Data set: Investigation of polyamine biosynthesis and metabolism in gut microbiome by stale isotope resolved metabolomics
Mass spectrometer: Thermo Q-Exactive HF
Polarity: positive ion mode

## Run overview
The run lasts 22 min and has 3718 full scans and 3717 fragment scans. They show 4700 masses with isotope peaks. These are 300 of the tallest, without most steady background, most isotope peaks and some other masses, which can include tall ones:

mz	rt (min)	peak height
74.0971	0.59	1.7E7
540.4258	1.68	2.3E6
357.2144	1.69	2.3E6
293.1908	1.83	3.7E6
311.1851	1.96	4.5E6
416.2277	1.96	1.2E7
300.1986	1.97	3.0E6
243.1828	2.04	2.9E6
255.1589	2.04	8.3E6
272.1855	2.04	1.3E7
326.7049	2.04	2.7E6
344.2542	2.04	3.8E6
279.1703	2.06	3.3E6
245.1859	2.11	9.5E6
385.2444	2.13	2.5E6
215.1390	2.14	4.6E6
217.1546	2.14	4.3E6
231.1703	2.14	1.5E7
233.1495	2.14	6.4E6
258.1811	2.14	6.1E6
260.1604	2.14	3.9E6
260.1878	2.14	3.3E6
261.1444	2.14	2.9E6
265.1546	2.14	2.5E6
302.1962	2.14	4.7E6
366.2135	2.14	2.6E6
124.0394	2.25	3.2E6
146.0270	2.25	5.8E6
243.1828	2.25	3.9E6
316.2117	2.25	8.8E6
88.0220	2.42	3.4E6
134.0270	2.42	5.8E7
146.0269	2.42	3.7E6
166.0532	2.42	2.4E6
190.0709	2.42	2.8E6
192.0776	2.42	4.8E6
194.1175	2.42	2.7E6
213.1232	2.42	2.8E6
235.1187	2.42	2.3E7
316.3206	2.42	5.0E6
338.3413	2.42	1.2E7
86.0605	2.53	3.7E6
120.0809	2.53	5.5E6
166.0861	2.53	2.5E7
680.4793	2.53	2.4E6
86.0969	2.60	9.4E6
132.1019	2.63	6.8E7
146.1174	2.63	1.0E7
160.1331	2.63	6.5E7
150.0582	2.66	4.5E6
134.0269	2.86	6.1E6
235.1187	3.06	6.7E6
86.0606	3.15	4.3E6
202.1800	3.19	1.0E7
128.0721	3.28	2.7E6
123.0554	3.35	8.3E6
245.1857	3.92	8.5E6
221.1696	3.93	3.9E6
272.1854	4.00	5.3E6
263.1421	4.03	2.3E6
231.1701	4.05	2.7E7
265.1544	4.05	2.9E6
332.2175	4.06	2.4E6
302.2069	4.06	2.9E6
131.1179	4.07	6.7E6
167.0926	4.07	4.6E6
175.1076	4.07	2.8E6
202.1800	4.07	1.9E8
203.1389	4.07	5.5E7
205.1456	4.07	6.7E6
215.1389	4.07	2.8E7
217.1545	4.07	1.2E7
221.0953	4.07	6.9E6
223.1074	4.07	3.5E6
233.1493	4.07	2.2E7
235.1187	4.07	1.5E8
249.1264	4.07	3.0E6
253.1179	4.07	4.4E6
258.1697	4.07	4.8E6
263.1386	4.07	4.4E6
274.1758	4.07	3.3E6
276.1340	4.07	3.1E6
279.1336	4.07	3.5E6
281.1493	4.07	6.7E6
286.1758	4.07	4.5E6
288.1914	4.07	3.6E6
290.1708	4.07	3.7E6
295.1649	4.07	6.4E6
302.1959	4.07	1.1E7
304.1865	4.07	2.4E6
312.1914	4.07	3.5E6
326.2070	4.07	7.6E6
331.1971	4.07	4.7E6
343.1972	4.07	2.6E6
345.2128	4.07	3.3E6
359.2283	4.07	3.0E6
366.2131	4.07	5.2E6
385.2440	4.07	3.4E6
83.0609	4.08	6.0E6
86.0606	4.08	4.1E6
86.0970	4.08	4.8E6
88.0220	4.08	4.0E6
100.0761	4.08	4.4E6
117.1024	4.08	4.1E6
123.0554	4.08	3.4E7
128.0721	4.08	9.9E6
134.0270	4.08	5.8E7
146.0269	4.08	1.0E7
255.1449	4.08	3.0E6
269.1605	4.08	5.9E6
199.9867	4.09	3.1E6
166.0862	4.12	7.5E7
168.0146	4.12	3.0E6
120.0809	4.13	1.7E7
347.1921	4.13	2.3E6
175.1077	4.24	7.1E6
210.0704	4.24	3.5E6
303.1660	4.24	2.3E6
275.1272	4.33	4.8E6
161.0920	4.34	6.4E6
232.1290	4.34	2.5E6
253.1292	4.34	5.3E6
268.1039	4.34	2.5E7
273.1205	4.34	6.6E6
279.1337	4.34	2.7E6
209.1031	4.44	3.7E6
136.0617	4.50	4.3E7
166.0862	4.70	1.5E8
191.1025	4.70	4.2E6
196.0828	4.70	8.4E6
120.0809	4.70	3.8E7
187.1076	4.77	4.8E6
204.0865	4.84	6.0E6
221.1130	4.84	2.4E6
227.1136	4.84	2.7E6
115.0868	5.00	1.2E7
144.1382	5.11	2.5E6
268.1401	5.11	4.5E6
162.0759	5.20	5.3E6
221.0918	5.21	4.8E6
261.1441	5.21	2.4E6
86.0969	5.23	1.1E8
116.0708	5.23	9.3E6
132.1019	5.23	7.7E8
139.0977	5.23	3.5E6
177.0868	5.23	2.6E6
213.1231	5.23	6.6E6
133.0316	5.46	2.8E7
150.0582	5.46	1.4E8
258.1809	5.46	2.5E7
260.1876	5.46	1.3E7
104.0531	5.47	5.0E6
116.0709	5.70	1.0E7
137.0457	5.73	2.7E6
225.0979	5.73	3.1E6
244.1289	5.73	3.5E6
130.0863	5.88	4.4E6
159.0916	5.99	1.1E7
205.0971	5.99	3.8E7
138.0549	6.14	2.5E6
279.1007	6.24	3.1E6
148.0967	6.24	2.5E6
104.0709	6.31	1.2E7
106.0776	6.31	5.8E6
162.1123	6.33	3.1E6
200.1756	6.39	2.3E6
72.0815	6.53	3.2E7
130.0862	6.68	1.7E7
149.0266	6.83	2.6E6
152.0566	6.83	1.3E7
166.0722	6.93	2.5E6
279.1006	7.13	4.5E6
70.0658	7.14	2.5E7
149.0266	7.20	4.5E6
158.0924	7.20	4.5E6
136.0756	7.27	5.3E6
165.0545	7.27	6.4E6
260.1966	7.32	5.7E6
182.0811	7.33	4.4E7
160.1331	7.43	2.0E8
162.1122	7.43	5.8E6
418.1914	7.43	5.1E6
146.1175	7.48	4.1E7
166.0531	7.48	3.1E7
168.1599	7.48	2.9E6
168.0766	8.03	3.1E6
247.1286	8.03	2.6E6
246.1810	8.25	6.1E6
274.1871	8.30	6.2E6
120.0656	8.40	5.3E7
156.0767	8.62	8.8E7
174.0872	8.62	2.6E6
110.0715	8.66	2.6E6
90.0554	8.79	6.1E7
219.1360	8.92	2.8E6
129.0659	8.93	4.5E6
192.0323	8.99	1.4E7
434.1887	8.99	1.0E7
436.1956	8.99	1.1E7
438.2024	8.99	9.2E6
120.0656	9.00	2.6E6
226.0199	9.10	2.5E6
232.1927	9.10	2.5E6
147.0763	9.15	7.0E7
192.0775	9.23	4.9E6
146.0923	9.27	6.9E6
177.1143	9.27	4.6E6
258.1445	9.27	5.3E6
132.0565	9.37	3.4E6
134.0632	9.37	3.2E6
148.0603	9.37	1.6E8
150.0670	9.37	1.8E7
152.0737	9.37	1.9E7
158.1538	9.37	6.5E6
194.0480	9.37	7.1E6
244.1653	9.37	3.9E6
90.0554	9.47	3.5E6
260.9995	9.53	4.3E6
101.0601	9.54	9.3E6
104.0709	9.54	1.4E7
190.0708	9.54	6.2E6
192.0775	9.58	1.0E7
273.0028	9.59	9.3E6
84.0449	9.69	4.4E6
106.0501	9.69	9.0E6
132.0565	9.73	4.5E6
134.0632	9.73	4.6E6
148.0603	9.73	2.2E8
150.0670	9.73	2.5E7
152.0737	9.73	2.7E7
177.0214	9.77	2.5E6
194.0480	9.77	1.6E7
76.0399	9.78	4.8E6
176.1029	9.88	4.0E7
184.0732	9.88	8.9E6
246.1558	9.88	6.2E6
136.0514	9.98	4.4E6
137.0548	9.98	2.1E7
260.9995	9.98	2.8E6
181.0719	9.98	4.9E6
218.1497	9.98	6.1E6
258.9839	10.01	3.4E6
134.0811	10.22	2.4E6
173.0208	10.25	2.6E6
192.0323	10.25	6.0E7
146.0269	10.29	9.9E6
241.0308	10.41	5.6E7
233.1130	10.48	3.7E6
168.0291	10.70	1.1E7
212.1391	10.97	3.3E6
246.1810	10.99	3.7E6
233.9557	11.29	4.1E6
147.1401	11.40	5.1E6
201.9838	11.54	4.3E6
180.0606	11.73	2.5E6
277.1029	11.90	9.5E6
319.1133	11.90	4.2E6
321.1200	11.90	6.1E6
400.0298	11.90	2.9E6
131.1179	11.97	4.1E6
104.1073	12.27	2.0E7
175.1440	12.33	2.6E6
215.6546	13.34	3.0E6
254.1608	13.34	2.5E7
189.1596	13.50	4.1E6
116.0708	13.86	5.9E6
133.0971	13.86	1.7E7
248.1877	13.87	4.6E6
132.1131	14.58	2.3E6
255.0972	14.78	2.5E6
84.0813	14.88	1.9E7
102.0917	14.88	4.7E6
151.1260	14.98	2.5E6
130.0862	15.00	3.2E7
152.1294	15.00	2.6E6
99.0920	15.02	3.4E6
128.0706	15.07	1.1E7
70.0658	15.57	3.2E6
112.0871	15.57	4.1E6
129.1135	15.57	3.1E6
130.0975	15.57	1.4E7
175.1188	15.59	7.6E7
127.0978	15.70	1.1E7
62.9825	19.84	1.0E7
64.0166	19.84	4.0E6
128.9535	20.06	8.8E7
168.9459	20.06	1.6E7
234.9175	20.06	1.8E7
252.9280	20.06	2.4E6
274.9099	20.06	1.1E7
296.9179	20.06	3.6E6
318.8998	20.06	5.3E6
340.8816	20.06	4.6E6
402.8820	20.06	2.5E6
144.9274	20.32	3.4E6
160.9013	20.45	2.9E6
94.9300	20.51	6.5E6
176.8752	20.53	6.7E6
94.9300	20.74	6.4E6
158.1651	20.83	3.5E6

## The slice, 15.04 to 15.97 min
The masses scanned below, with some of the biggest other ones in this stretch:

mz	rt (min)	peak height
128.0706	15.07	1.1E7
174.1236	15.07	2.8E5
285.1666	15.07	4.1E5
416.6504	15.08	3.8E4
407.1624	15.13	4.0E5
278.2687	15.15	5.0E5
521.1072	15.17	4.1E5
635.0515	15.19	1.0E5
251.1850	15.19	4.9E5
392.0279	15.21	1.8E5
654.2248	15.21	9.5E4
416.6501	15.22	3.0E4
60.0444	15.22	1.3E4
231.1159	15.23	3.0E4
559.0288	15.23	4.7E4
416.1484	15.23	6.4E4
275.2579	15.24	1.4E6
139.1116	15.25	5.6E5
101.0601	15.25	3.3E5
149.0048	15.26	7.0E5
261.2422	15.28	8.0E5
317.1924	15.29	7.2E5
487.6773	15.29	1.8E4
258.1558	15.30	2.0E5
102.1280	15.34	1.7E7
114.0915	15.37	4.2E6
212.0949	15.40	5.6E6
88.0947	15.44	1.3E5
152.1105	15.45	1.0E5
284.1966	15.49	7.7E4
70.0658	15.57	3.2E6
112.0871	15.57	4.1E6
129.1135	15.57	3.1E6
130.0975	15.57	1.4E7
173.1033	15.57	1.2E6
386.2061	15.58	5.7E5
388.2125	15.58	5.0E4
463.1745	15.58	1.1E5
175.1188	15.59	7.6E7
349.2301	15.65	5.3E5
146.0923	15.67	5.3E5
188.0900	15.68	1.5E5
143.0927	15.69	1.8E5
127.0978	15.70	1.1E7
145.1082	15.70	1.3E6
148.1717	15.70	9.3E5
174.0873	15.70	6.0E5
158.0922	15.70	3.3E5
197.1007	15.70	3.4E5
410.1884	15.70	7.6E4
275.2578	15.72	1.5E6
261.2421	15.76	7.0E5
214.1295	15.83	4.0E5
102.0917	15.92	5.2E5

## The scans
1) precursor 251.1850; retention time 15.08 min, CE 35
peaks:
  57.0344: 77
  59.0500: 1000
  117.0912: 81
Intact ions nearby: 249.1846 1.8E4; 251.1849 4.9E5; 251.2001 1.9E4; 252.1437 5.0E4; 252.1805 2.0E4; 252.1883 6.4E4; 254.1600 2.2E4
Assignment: [M+H]+ of C12H26O5; a weak lead is Tetrapropylene glycol, CC(O)COC(C)COC(C)COC(C)CO or something close to it. Class: Organooxygen compounds.
Chance of each structure for C12H26O5 [M+H]+: Tetrapropylene glycol, CC(O)COC(C)COC(C)COC(C)CO 33% | CC(O)COCC(C)OC(C)COCC(C)O 7% | 1-[2-[2-(2-hydroxypropoxy)propoxy]propoxy]propan-2-ol, CC(O)COCC(C)OCC(C)OCC(C)O 6% | 3-[3-[3-(3-hydroxypropoxy)propoxy]propoxy]propan-1-ol, OCCCOCCCOCCCOCCCO 4% | not listed 50%
Fragment ions: 117.0912 C6H13O2+ | 59.0500 C3H7O+ | 57.0344 C3H5O+

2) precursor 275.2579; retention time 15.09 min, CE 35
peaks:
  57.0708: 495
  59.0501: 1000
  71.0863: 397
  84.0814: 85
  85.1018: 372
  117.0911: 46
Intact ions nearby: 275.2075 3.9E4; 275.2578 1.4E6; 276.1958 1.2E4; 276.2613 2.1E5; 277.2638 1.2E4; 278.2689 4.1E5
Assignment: Ion C16H35O3+, likely [M+H]+ of C16H34O3; structure open.
Chance of each structure for C16H34O3 [M+H]+: 1-(1-decoxypropan-2-yloxy)propan-2-ol, CCCCCCCCCCOCC(C)OCC(C)O 11% | CC(C)CCCC(C)CCOCC(C)OCC(C)O (in silico) 8% | not listed 81%
Fragment ions: 117.0911 C6H13O2+ | 85.1018 C6H13+ | 71.0863 C5H11+ | 59.0501 C3H7O+ | 57.0708 C4H9+

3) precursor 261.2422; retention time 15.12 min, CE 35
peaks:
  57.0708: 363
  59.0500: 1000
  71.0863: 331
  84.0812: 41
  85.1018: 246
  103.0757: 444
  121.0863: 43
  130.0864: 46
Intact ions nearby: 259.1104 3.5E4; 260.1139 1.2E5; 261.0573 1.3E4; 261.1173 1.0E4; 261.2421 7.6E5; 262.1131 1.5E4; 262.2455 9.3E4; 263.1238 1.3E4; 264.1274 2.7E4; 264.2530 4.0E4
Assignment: Ion C15H33O3+, likely [M+H]+ of C15H32O3; structure open. Class: Organooxygen compounds.
Chance of each structure for C15H32O3 [M+H]+: 1-[2-(2-methoxyethoxy)ethoxy]decane, CCCCCCCCCCOCCOCCOC 41% | not listed 59%
Fragment ions: 121.0863 C5H13O3+ | 103.0757 C5H11O2+ | 85.1018 C6H13+ | 71.0863 C5H11+ | 59.0500 C3H7O+ | 57.0708 C4H9+

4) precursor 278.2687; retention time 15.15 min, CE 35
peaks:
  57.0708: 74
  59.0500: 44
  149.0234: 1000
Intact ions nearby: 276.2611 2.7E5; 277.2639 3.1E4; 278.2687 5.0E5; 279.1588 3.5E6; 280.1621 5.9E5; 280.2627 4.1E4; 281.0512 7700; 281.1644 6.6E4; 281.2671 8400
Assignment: Composition C15H36NO3+; not identified further. Another ion of the same compound would help confirm this.

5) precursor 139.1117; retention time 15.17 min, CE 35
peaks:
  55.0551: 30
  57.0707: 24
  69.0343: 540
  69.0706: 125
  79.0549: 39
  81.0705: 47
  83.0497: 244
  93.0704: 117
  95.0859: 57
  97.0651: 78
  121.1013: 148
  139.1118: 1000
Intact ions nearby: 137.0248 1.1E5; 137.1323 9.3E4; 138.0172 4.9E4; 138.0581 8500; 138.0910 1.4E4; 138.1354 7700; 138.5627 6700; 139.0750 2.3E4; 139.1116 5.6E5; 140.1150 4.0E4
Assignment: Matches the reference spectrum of Isophorone. Formula C9H14O, ion [M+H]+, structure CC1=CC(=O)CC(C)(C)C1. Class: Organooxygen compounds.
Fragment ions: 139.1118 precursor | 121.1013 C9H13+ (H2O lost) | 97.0651 C6H9O+ (C3H6 lost) | 95.0859 C7H11+ (C2H4O lost) | 93.0704 C7H9+ (C2H6O lost) | 83.0497 C5H7O+ (C4H8 lost) | 81.0705 C6H9+ (C3H6O lost) | 79.0549 C6H7+ (C3H8O lost) | 69.0343 C4H5O+ (C5H10 lost) | 55.0551 C4H7+ (C5H8O lost)

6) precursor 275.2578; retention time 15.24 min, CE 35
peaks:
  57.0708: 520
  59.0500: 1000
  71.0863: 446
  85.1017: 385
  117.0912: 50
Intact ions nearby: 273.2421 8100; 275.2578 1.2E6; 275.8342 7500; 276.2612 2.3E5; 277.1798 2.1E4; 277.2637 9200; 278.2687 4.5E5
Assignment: Ion C16H35O3+, likely [M+H]+ of C16H34O3; structure open.
Chance of each structure for C16H34O3 [M+H]+: 1-(1-decoxypropan-2-yloxy)propan-2-ol, CCCCCCCCCCOCC(C)OCC(C)O 11% | CC(C)CCCC(C)CCOCC(C)OCC(C)O (in silico) 8% | not listed 81%
Fragment ions: 117.0912 C6H13O2+ | 85.1017 C6H13+ | 71.0863 C5H11+ | 59.0500 C3H7O+ | 57.0708 C4H9+

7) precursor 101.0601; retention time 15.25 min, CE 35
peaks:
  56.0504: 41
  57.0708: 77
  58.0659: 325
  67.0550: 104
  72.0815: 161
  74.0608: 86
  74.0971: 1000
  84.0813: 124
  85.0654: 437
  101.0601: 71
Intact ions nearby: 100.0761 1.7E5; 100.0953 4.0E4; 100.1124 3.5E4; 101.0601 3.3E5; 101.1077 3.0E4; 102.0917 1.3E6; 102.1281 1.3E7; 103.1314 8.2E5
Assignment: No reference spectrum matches. No formula scored well. Low-mass fragments fit 85.0654 C5H9O+.

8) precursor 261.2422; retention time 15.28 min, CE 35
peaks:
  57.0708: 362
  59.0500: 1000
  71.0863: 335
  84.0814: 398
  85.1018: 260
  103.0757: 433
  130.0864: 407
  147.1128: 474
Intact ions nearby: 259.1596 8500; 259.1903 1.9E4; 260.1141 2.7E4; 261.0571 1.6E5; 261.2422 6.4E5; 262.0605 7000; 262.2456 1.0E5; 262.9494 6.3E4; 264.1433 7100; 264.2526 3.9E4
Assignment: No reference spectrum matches. No formula scored well. Low-mass fragments fit 103.0757 C5H11O2+, 85.1018 C6H13+.

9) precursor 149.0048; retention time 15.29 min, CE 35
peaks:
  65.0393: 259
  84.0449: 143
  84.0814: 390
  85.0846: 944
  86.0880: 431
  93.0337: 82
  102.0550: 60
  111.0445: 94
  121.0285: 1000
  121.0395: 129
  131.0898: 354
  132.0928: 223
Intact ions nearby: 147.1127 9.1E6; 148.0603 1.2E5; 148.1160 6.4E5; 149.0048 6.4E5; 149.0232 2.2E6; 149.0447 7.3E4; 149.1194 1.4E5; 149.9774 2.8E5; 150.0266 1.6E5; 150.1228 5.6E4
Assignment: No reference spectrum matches. No formula scored well. The spectrum may be mixed.

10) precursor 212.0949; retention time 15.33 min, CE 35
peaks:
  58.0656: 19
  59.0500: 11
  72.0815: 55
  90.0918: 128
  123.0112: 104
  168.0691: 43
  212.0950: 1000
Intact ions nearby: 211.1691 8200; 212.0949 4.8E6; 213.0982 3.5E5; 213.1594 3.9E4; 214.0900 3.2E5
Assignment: Composition C7H18NO4S+; not identified further. Class: Organic sulfonic acids and derivatives.
Fragment ions: 212.0950 precursor | 168.0691 C5H14NO3S+ (C2H4O lost) | 123.0112 C3H7O3S+ (C4H11NO lost) | 90.0918 C4H12NO+ | 72.0815 C4H10N+ | 59.0500 C3H7O+ | 58.0656 C3H8N+

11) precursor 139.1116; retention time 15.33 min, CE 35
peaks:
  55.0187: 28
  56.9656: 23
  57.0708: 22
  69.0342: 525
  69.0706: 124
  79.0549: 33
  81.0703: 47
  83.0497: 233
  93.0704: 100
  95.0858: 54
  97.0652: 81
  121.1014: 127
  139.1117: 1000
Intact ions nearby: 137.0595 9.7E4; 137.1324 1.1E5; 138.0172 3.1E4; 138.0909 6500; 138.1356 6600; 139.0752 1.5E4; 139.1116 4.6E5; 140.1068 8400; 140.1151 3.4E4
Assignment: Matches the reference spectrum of Isophorone. Formula C9H14O, ion [M+H]+, structure CC1=CC(=O)CC(C)(C)C1. Regioisomers cannot be ruled out by MS2. (Organooxygen compounds).
Fragment ions: 139.1117 precursor | 121.1014 C9H13+ (H2O lost) | 97.0652 C6H9O+ (C3H6 lost) | 95.0858 C7H11+ (C2H4O lost) | 93.0704 C7H9+ (C2H6O lost) | 83.0497 C5H7O+ (C4H8 lost) | 81.0703 C6H9+ (C3H6O lost) | 79.0549 C6H7+ (C3H8O lost) | 69.0342 C4H5O+ (C5H10 lost)

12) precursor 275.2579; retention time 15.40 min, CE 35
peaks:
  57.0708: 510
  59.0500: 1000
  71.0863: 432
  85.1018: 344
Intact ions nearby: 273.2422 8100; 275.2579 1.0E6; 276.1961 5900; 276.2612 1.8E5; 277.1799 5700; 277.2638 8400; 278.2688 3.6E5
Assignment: Ion C16H35O3+, likely [M+H]+ of C16H34O3; structure open.
Chance of each structure for C16H34O3 [M+H]+: 1-(1-decoxypropan-2-yloxy)propan-2-ol, CCCCCCCCCCOCC(C)OCC(C)O 11% | CC(C)CCCC(C)CCOCC(C)OCC(C)O (in silico) 8% | not listed 81%
Fragment ions: 85.1018 C6H13+ | 71.0863 C5H11+ | 59.0500 C3H7O+ | 57.0708 C4H9+

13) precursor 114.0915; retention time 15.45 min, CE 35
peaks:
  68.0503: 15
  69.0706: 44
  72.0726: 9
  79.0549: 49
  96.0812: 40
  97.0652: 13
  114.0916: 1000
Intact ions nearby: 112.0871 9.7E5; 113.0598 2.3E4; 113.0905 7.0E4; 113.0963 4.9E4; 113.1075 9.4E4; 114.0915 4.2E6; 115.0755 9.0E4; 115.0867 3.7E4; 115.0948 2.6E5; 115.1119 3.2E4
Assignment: Likely Caprolactam, OC1=NCCCCC1 (C6H11NO, [M+H]+).
Chance of each structure for C6H11NO [M+H]+: Caprolactam, OC1=NCCCCC1 71% | not listed 29%
Fragment ions: 114.0916 precursor | 97.0652 C6H9O+ (NH3 lost) | 96.0812 C6H10N+ (H2O lost) | 79.0549 C6H7+ (H2O + NH3 lost) | 69.0706 C5H9+ (CH3NO lost) | 68.0503 C4H6N+ (C2H6O lost)

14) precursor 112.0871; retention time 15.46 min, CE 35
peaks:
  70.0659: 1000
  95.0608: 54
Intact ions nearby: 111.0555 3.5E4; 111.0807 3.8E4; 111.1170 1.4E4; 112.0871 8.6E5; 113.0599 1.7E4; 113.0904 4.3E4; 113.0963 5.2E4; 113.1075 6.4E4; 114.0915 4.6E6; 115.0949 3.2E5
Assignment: Composition C5H10N3+; not identified further. Possibly formed in the source.
Fragment ions: 95.0608 C5H7N2+ (NH3 lost) | 70.0659 C4H8N+ (CH2N2 lost)

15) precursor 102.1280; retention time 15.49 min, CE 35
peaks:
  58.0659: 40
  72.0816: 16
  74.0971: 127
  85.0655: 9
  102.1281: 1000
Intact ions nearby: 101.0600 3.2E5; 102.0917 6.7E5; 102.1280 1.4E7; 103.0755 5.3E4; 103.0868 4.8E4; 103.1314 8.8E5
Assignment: Likely Triethylamine, CCN(CC)CC (C6H15N, [M+H]+). Class: Organonitrogen compounds.
Chance of each structure for C6H15N [M+H]+: Triethylamine, CCN(CC)CC 77% | not listed 23%
Fragment ions: 102.1281 precursor | 74.0971 C4H12N+ (C2H4 lost) | 72.0816 C4H10N+ (C2H6 lost) | 58.0659 C3H8N+ (C3H8 lost)

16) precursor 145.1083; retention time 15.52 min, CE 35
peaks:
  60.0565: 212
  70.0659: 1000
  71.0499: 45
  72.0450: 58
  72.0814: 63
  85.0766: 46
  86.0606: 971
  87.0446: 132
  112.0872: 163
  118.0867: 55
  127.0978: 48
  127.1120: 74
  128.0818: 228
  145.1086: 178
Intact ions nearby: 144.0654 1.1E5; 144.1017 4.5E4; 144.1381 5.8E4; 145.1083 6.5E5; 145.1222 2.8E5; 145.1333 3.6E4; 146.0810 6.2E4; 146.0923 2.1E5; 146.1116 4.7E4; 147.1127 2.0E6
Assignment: Ion C5H13N4O+, likely [M+H]+ of C5H12N4O; structure open.
Chance of each structure for C5H12N4O [M+H]+: N=C(N)NCCCC=NO (in silico) 19% | not listed 81%
Fragment ions: 145.1086 precursor | 128.0818 C5H10N3O+ (NH3 lost) | 127.0978 C5H11N4+ (H2O lost) | 86.0606 C4H8NO+ (CH5N3 lost) | 85.0766 C4H9N2+ (CH4N2O lost) | 72.0814 C4H10N+ (CH3N3O lost) | 72.0450 C3H6NO+ (C2H7N3 lost) | 70.0659 C4H8N+ (CH5N3O lost)

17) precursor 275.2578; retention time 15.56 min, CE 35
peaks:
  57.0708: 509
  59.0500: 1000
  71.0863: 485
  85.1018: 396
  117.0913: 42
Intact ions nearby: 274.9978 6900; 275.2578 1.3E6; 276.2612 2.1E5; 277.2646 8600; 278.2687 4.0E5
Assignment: Ion C16H35O3+, likely [M+H]+ of C16H34O3; structure open.
Chance of each structure for C16H34O3 [M+H]+: 1-(1-decoxypropan-2-yloxy)propan-2-ol, CCCCCCCCCCOCC(C)OCC(C)O 11% | CC(C)CCCC(C)CCOCC(C)OCC(C)O (in silico) 8% | not listed 81%
Fragment ions: 117.0913 C6H13O2+ | 85.1018 C6H13+ | 71.0863 C5H11+ | 59.0500 C3H7O+ | 57.0708 C4H9+

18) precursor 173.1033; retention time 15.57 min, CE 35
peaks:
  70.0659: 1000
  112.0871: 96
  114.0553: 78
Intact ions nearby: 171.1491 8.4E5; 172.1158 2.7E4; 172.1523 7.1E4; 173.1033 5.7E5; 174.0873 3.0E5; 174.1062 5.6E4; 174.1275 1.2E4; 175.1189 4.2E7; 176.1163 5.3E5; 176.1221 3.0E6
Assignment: Ion C6H13N4O2+, likely [M+H]+ of C6H12N4O2; structure open.
Fragment ions: 114.0553 C5H8NO2+ (CH5N3 lost) | 112.0871 C5H10N3+ (CH3NO2 lost) | 70.0659 C4H8N+

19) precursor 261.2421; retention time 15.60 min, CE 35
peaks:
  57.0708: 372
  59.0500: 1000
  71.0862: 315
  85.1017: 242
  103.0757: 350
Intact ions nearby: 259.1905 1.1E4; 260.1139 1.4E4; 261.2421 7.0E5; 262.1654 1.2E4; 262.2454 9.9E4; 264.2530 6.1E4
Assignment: Ion C15H33O3+, likely [M+H]+ of C15H32O3; structure open. Class: Organooxygen compounds.
Chance of each structure for C15H32O3 [M+H]+: 1-[2-(2-methoxyethoxy)ethoxy]decane, CCCCCCCCCCOCCOCCOC 41% | not listed 59%
Fragment ions: 103.0757 C5H11O2+ | 85.1017 C6H13+ | 71.0862 C5H11+ | 59.0500 C3H7O+ | 57.0708 C4H9+

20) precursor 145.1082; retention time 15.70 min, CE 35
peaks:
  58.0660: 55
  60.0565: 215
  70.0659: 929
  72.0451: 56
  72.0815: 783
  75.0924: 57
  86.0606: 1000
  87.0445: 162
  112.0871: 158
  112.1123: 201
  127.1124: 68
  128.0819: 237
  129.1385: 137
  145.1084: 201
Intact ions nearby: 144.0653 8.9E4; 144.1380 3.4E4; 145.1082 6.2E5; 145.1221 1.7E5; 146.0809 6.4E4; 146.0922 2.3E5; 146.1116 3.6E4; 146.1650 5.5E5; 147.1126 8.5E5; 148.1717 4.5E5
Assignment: Ion C5H13N4O+, likely [M+H]+ of C5H12N4O; structure open.
Chance of each structure for C5H12N4O [M+H]+: N=C(N)NCCCC=NO (in silico) 19% | not listed 81%
Fragment ions: 145.1084 precursor | 128.0819 C5H10N3O+ (NH3 lost) | 86.0606 C4H8NO+ (CH5N3 lost) | 75.0924 C3H11N2+ (C2H2N2O lost) | 72.0815 C4H10N+ (CH3N3O lost) | 72.0451 C3H6NO+ (C2H7N3 lost) | 70.0659 C4H8N+ (CH5N3O lost) | 58.0660 C3H8N+ (C2H5N3O lost)

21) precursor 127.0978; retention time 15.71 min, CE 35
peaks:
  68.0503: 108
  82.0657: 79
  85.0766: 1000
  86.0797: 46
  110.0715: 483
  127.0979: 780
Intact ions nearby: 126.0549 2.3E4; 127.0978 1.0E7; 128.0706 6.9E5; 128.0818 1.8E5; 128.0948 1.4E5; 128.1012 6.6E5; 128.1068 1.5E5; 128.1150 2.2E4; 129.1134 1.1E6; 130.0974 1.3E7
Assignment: Appears at about the same time as scan 16, and the two masses fit one molecule, C5H12N4O, as [M+H]+ there and [M+H-H2O]+ here. That would make the ion C5H11N4+.
Chance of each structure for C5H10N4 [M+H]+: 2-(3-cyanopropyl)guanidine, N#CCCCN=C(N)N 49% | 5,6-dihydro-1H-pyridazine-2-carboximidamide, N=C(N)N1C=CCCN1 4% | not listed 47%
Fragment ions: 127.0979 precursor | 110.0715 C5H8N3+ (NH3 lost) | 85.0766 C4H9N2+ (CH2N2 lost) | 68.0503 C4H6N+ (CH5N3 lost)

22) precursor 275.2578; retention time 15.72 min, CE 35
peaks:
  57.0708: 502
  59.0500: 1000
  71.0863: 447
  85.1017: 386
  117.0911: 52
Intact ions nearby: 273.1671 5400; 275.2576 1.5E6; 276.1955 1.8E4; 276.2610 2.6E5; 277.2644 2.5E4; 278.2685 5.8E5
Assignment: Ion C16H35O3+, likely [M+H]+ of C16H34O3; structure open.
Chance of each structure for C16H34O3 [M+H]+: 1-(1-decoxypropan-2-yloxy)propan-2-ol, CCCCCCCCCCOCC(C)OCC(C)O 11% | CC(C)CCCC(C)CCOCC(C)OCC(C)O (in silico) 8% | not listed 81%
Fragment ions: 117.0911 C6H13O2+ | 85.1017 C6H13+ | 71.0863 C5H11+ | 59.0500 C3H7O+ | 57.0708 C4H9+

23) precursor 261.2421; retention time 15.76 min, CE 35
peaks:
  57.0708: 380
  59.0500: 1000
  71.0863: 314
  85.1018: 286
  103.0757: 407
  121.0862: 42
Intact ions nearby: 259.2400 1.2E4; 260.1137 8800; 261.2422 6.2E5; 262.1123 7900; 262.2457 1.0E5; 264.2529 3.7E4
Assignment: Ion C15H33O3+, likely [M+H]+ of C15H32O3; structure open. Class: Organooxygen compounds.
Chance of each structure for C15H32O3 [M+H]+: 1-[2-(2-methoxyethoxy)ethoxy]decane, CCCCCCCCCCOCCOCCOC 41% | not listed 59%
Fragment ions: 121.0862 C5H13O3+ | 103.0757 C5H11O2+ | 85.1018 C6H13+ | 71.0863 C5H11+ | 59.0500 C3H7O+ | 57.0708 C4H9+

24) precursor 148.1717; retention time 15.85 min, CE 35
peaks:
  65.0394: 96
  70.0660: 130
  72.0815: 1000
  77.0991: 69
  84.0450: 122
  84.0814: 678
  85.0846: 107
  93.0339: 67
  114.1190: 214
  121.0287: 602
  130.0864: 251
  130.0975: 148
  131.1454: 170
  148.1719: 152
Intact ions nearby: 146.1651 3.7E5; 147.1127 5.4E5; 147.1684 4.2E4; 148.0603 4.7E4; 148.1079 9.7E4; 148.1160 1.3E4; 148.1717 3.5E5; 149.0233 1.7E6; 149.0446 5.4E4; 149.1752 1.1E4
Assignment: Best ion formula, uncertain: C7H20N3+. What was isolated is the M+2 isotope of that ion.

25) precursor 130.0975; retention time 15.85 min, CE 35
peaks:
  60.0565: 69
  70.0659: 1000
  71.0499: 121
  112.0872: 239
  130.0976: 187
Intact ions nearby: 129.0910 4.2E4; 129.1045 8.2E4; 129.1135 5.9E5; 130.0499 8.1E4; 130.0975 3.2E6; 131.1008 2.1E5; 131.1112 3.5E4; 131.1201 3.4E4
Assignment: Composition C5H12N3O+; not identified further. Possibly formed in the source.
Fragment ions: 130.0976 precursor | 112.0872 C5H10N3+ (H2O lost) | 71.0499 C4H7O+ (CH5N3 lost) | 70.0659 C4H8N+ (CH4N2O lost)

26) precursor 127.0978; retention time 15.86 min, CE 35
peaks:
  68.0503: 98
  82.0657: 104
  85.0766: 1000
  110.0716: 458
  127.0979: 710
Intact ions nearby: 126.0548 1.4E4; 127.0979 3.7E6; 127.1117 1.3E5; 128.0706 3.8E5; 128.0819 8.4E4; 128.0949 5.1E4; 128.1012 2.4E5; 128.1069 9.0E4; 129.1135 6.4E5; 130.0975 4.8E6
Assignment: This mass peaks at the same time as that of scan 16, and together they fit one molecule, C5H12N4O, as [M+H]+ there and [M+H-H2O]+ here. The ion is then C5H11N4+.
Chance of each structure for C5H10N4 [M+H]+: 2-(3-cyanopropyl)guanidine, N#CCCCN=C(N)N 49% | 5,6-dihydro-1H-pyridazine-2-carboximidamide, N=C(N)N1C=CCCN1 4% | not listed 47%
Fragment ions: 127.0979 precursor | 110.0716 C5H8N3+ (NH3 lost) | 85.0766 C4H9N2+ (CH2N2 lost) | 68.0503 C4H6N+ (CH5N3 lost)

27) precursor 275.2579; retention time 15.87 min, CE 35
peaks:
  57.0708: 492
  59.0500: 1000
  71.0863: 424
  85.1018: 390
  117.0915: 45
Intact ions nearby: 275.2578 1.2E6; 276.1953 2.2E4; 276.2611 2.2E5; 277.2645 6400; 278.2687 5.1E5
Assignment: Ion C16H35O3+, likely [M+H]+ of C16H34O3; structure open.
Chance of each structure for C16H34O3 [M+H]+: 1-(1-decoxypropan-2-yloxy)propan-2-ol, CCCCCCCCCCOCC(C)OCC(C)O 11% | CC(C)CCCC(C)CCOCC(C)OCC(C)O (in silico) 8% | not listed 81%
Fragment ions: 117.0915 C6H13O2+ | 85.1018 C6H13+ | 71.0863 C5H11+ | 59.0500 C3H7O+ | 57.0708 C4H9+

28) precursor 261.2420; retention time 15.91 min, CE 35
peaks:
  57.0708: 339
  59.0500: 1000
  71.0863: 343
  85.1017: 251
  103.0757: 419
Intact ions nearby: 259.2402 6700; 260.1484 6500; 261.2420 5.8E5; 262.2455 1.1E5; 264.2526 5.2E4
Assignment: Ion C15H33O3+, likely [M+H]+ of C15H32O3; structure open. Class: Organooxygen compounds.
Chance of each structure for C15H32O3 [M+H]+: 1-[2-(2-methoxyethoxy)ethoxy]decane, CCCCCCCCCCOCCOCCOC 41% | not listed 59%
Fragment ions: 103.0757 C5H11O2+ | 85.1017 C6H13+ | 71.0863 C5H11+ | 59.0500 C3H7O+ | 57.0708 C4H9+

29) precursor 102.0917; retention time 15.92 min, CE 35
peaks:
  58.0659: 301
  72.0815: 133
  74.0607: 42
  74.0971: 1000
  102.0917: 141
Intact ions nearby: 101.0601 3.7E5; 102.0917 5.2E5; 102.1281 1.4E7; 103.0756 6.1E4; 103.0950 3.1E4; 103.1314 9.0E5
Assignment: Composition C5H12NO+; not identified further.
Fragment ions: 102.0917 precursor | 74.0971 C4H12N+ (CO lost) | 74.0607 C3H8NO+ (C2H4 lost) | 72.0815 C4H10N+ (CH2O lost) | 58.0659 C3H8N+ (C2H4O lost)

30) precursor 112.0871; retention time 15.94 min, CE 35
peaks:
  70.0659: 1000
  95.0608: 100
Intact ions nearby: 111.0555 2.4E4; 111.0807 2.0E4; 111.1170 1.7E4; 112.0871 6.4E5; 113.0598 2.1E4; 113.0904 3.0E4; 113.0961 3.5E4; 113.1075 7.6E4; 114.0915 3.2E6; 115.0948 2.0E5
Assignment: Appears at about the same time as scan 25, whose fragments include this mass, so it may be a piece formed before the scan. From this scan alone: Composition C5H10N3+; not identified further.
Chance of each structure for C5H9N3 [M+H]+: 2,5-dihydropyrrole-1-carboximidamide, N=C(N)N1CC=CC1 37% | pyrrolidin-2-ylcyanamide, N#CNC1CCCN1 24% | not listed 39%
Fragment ions: 95.0608 C5H7N2+ (NH3 lost) | 70.0659 C4H8N+ (CH2N2 lost)

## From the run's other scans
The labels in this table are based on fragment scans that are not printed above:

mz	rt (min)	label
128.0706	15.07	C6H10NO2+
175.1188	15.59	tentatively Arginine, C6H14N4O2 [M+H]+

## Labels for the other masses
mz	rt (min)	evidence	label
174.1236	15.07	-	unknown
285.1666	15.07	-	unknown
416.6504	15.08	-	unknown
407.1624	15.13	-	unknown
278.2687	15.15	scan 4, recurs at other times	probably C15H36NO3+ (perhaps background, or a peak's tail)
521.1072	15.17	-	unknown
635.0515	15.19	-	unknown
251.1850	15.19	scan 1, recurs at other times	tentatively Tetrapropylene glycol or an isomer, C12H26O5 [M+H]+, usually a lab contaminant (perhaps background, or a peak's tail)
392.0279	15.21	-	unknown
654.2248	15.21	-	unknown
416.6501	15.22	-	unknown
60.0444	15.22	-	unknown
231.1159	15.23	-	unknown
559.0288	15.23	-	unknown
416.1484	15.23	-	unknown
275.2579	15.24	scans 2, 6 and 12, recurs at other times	probably C16H34O3 [M+H]+ (perhaps background, or a peak's tail)
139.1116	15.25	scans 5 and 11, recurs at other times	putatively Isophorone, C9H14O [M+H]+ (perhaps background, or a peak's tail)
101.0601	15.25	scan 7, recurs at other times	unknown (perhaps background, or a peak's tail)
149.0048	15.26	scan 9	unknown
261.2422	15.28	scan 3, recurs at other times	probably C15H32O3 [M+H]+ (perhaps background, or a peak's tail)
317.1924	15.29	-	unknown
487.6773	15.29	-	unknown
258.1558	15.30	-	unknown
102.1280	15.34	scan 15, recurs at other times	likely Triethylamine, C6H15N [M+H]+, usually a lab contaminant (perhaps background, or a peak's tail)
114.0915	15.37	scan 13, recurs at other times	likely Caprolactam, C6H11NO [M+H]+, usually a lab contaminant (perhaps background, or a peak's tail)
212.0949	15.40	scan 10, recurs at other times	C7H18NO4S+ (perhaps background, or a peak's tail)
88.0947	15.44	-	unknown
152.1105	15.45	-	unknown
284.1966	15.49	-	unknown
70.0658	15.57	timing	probably an in-source fragment of the molecule that gives 130.0975 (C5H12N3O+)
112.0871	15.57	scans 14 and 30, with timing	C5H10N3+, probably an in-source fragment of the molecule that gives 130.0975 (C5H12N3O+)
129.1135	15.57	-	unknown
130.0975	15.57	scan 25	C5H12N3O+
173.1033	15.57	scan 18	probably C6H12N4O2 [M+H]+
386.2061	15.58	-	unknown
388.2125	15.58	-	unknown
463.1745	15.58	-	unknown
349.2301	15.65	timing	probably [2M+H]+ of the molecule that gives 175.1188 (tentatively Arginine)
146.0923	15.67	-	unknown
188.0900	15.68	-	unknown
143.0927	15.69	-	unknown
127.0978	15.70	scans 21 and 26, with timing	probably [M+H-H2O]+ of the molecule that gives 145.1082 (C5H12N4O)
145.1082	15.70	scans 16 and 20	probably C5H12N4O [M+H]+
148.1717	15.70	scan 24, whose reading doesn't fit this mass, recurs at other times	unknown (perhaps background, or a peak's tail)
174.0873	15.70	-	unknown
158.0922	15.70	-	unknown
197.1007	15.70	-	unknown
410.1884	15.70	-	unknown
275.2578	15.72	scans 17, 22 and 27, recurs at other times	probably C16H34O3 [M+H]+ (perhaps background, or a peak's tail)
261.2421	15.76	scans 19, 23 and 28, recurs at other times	probably C15H32O3 [M+H]+ (perhaps background, or a peak's tail)
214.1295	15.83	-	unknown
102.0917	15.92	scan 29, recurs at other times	C5H12NO+ (perhaps background, or a peak's tail)

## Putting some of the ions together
- At 15.59 min, 2 masses probably come from one molecule, tentatively Arginine (C6H14N4O2): 175.1188 [M+H]+ and 349.2301 [2M+H]+.
- At 15.70 min, 2 masses probably come from one molecule, C5H12N4O: 145.1082 [M+H]+ and 127.0978 [M+H-H2O]+.